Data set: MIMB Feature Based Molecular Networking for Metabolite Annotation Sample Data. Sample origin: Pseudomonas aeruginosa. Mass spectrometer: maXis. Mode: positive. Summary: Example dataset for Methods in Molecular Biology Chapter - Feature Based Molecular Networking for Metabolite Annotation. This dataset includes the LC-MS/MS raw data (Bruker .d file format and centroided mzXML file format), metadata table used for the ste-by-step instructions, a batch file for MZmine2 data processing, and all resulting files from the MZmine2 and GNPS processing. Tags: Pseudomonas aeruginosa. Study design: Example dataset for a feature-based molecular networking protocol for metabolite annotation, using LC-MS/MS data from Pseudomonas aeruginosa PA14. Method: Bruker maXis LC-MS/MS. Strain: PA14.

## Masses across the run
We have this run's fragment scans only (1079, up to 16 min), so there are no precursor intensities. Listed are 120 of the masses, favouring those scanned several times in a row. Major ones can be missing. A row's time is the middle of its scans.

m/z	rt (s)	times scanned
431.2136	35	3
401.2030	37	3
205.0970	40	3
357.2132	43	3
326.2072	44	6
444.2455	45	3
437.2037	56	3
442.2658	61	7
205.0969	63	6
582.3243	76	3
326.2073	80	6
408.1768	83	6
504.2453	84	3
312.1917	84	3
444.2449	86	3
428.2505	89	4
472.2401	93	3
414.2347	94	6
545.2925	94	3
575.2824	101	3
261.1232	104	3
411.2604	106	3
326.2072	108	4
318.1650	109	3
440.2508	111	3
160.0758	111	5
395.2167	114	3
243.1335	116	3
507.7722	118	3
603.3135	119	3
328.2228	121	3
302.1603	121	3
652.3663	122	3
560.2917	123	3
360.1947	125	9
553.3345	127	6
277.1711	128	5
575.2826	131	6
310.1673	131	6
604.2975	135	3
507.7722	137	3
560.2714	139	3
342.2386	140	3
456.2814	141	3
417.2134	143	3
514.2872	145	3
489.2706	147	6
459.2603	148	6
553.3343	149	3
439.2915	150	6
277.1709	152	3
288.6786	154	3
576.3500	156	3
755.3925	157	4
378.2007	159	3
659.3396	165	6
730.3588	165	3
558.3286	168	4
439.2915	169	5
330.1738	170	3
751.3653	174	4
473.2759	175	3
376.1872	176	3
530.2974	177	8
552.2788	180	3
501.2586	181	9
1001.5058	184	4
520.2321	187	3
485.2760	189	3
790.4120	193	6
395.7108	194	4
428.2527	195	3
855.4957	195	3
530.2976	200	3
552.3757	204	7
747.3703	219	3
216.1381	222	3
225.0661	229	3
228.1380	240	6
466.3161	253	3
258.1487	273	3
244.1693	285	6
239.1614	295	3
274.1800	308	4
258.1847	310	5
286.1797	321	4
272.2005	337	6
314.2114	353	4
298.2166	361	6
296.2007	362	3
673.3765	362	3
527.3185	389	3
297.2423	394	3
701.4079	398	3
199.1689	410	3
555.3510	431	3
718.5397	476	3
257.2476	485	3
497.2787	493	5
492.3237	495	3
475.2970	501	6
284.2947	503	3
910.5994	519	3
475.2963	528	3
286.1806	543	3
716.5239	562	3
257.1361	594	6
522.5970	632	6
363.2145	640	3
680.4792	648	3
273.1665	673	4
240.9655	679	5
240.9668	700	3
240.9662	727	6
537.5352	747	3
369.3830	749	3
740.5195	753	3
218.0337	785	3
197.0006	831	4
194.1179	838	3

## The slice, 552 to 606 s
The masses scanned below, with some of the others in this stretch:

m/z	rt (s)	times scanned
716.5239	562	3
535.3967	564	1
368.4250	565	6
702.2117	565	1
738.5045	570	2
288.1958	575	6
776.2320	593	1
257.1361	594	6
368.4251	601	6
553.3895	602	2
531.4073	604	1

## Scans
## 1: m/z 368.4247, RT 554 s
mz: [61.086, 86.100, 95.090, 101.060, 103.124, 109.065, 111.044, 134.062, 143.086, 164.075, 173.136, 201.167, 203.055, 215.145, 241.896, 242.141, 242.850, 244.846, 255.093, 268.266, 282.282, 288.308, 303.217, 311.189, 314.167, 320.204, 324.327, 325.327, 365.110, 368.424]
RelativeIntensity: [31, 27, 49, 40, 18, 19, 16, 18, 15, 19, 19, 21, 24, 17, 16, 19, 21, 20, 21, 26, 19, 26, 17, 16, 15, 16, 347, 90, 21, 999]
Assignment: Best ion formula, uncertain: C25H54N+.

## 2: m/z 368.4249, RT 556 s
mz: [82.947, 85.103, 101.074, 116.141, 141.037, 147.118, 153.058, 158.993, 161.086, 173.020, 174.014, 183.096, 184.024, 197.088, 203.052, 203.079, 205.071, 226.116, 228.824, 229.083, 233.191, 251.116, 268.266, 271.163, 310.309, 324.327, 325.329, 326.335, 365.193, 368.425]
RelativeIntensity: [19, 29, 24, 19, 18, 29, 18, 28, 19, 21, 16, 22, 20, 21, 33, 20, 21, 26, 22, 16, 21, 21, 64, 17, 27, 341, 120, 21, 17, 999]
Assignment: Best ion formula, uncertain: C25H54N+.

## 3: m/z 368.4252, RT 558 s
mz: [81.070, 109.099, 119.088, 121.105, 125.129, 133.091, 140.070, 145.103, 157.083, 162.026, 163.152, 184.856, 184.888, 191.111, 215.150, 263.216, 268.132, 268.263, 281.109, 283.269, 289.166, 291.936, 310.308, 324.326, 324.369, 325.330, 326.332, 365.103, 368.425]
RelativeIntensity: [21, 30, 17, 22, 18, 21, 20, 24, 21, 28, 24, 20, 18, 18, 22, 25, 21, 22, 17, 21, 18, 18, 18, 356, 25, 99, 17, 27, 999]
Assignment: By mass alone: 145.103 C11H13+, 81.070 C6H9+. Formula: undetermined. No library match.

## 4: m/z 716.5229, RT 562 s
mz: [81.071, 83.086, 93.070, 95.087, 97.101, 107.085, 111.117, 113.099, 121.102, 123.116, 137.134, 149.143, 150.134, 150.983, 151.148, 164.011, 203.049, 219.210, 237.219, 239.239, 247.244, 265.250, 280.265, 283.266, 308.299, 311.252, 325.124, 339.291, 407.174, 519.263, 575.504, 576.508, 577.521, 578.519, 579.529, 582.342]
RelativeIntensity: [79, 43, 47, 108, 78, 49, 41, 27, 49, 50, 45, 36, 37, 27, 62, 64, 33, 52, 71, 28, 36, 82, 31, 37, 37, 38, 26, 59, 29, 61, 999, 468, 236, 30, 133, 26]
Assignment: Lipid: PE 34:2 (C39H74NO8P, [M+H]+).

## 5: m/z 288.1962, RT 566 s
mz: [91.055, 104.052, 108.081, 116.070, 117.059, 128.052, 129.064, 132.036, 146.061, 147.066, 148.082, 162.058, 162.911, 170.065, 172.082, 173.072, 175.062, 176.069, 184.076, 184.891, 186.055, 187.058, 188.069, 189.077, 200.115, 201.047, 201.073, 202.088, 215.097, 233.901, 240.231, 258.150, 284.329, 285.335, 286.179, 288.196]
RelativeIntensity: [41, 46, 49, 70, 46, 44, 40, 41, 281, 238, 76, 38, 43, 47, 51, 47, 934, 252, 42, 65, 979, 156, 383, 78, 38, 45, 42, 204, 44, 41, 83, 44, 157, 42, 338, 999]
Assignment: The ion is C18H26NO2+. This scan alone may not settle the call.

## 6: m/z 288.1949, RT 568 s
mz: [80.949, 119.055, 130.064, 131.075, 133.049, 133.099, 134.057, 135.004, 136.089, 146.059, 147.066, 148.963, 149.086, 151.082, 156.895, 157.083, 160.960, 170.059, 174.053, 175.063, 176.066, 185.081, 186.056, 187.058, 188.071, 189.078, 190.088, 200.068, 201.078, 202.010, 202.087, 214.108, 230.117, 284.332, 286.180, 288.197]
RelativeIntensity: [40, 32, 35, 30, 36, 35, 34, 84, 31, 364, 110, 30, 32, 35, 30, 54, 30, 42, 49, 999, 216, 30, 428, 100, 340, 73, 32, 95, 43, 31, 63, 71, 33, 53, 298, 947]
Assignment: The ion is C18H26NO2+. This scan alone may not settle the call.

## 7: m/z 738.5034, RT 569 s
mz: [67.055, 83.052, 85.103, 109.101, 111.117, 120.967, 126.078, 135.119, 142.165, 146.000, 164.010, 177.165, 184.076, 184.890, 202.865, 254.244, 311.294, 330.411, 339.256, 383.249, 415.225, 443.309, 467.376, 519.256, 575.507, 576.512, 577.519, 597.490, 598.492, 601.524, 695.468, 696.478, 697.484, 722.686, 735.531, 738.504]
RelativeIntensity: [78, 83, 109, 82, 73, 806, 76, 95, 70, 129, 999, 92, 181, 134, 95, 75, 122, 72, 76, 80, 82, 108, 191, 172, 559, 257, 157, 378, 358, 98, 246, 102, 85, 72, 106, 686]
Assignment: Best ion formula, uncertain: C39H74NNaO8P+. Confidence 0.86. Class: Glycerophospholipids.

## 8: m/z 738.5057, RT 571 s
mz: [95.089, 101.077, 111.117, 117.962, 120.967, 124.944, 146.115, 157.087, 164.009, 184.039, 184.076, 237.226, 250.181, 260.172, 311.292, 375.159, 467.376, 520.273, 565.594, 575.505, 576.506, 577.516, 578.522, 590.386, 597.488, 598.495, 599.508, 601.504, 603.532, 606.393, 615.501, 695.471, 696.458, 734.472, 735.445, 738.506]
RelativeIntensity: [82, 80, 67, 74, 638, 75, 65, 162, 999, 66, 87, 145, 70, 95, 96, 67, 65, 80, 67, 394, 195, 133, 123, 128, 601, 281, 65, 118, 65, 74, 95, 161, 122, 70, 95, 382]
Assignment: Precursor loses C3H6 to 696.458, C2H8NO4P to 597.488. Best ion formula, uncertain: C39H74NNaO8P+. Confidence 0.58. Class: Glycerophospholipids.

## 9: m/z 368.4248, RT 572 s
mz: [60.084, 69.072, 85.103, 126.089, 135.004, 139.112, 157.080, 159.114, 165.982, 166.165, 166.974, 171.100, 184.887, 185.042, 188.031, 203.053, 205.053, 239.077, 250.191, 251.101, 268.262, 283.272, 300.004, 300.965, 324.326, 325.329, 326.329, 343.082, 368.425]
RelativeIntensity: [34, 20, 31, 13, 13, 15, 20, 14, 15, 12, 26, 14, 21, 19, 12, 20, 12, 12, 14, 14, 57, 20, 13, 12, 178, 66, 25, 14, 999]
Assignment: Best ion formula, uncertain: C25H54N+.

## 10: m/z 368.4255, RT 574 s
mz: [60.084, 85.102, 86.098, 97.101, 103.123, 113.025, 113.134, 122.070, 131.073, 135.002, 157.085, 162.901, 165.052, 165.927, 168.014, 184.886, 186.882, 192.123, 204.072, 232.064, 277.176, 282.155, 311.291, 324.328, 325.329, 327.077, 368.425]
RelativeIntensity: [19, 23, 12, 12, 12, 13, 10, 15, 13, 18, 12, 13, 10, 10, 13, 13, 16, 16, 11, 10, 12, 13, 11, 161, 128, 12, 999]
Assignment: By mass alone: 113.134 C8H17+, 103.123 C5H15N2+, 97.101 C7H13+, 85.102 C6H13+. Formula: undetermined. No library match.

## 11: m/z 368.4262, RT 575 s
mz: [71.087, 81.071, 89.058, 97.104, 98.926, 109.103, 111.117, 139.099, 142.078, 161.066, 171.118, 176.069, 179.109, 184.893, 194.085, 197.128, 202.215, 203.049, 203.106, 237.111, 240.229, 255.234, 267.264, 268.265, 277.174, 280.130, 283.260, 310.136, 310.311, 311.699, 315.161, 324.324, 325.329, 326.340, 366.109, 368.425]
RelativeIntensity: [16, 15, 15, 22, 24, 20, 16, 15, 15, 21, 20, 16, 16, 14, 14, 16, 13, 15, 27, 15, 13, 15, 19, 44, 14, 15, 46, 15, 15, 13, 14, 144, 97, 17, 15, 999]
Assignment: By mass alone: 111.117 C8H15+, 81.071 C6H9+. Formula: undetermined. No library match.

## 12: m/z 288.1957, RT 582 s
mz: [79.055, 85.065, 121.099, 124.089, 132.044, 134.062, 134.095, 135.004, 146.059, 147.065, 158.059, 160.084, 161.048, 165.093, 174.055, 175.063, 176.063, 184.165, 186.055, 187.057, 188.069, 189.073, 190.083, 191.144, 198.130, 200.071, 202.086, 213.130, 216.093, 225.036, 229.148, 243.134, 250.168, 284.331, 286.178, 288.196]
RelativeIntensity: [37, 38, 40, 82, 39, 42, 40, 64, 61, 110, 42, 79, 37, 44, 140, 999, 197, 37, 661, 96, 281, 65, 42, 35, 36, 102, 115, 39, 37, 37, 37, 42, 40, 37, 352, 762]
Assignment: The ion is C18H26NO2+. This scan alone may not settle the call.

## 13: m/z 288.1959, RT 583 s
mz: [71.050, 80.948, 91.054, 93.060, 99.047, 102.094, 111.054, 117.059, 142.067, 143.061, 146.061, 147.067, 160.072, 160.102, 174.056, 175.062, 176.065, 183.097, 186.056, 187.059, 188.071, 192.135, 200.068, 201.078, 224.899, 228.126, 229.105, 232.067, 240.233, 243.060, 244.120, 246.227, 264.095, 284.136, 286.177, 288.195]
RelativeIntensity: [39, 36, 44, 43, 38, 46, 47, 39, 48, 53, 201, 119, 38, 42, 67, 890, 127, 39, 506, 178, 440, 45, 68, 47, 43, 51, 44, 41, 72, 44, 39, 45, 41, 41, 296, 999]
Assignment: The ion is C18H26NO2+. Confidence 0.97. Class: Quinolines and derivatives. This scan alone may not settle the call.

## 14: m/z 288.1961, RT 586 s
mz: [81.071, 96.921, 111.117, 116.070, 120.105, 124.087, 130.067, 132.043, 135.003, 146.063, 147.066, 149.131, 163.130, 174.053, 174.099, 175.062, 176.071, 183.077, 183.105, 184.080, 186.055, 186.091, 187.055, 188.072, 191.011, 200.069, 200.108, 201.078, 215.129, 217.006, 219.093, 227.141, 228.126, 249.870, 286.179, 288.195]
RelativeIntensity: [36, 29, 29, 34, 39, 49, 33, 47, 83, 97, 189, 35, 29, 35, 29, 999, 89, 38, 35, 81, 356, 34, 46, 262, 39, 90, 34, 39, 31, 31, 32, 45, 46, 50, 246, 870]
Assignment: The ion is C18H26NO2+. Confidence 0.97. Class: Quinolines and derivatives. This scan alone may not settle the call.

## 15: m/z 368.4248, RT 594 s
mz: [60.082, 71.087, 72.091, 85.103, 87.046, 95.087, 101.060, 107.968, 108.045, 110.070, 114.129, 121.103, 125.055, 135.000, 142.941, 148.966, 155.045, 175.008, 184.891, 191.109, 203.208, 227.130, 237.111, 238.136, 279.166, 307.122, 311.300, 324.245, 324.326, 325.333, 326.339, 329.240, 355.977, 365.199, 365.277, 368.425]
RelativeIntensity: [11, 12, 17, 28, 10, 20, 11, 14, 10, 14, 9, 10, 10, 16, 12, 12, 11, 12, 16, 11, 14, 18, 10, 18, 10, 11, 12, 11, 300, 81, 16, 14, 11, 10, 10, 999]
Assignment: Best ion formula, uncertain: C25H54N+.

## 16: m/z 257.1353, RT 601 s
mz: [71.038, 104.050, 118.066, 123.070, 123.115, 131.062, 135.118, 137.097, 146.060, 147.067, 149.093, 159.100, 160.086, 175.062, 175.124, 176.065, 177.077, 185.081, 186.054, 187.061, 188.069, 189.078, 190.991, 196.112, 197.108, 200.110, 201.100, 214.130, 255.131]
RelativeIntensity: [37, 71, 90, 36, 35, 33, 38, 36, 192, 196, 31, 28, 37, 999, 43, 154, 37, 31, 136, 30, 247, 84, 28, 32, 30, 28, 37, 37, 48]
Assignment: Formula: undetermined. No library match.

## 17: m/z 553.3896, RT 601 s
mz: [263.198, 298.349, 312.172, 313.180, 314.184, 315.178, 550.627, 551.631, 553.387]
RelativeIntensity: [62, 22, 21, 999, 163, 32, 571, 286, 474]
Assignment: Best ion formula, uncertain: C30H58NaO5S+.

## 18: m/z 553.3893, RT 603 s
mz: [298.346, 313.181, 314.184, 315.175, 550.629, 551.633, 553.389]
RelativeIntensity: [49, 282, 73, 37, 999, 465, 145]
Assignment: Best ion formula, uncertain: C30H58NaO5S+. Much of the strong signal is not assigned to this ion.

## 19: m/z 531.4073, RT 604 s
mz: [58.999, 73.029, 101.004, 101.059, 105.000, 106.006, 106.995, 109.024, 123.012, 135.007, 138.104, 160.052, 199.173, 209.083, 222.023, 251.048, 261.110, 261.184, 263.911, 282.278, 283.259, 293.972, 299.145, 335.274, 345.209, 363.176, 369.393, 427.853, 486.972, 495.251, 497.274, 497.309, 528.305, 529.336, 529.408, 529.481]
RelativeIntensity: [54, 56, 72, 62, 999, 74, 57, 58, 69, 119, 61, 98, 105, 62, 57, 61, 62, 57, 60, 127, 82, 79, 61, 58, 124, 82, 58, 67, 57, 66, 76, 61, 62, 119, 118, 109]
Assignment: [M+H]+ of C30H58O5S; a weak lead is Didodecyl 3,3'-sulphinylbispropionate, CCCCCCCCCCCCOC(=O)CC[S+]([O-])CCC(=O)OCCCCCCCCCCCC or something close to it. Confidence 0.68. Class: Carboxylic acids and derivatives.

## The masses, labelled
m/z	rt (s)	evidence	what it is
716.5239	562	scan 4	PE 34:2, C39H74NO8P [M+H]+
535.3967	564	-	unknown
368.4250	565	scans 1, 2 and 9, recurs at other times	tentatively C25H54N+ (perhaps background, or a peak's tail)
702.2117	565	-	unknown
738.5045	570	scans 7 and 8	tentatively C39H74NNaO8P+
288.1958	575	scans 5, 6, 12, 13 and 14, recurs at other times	probably C18H26NO2+ (perhaps background, or a peak's tail)
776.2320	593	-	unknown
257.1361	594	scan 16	unknown
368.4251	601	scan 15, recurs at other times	tentatively C25H54N+ (perhaps background, or a peak's tail)
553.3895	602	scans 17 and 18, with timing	probably [M+Na]+ of the molecule that gives 531.4073 (tentatively Didodecyl 3,3'-sulphinylbispropionate or an isomer), usually a lab contaminant
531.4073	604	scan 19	tentatively Didodecyl 3,3'-sulphinylbispropionate or an isomer, C30H58O5S [M+H]+, usually a lab contaminant

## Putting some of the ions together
- At 604 s, 2 masses probably come from one molecule, tentatively Didodecyl 3,3'-sulphinylbispropionate or an isomer (C30H58O5S), usually a lab contaminant: 531.4073 [M+H]+ and 553.3895 [M+Na]+.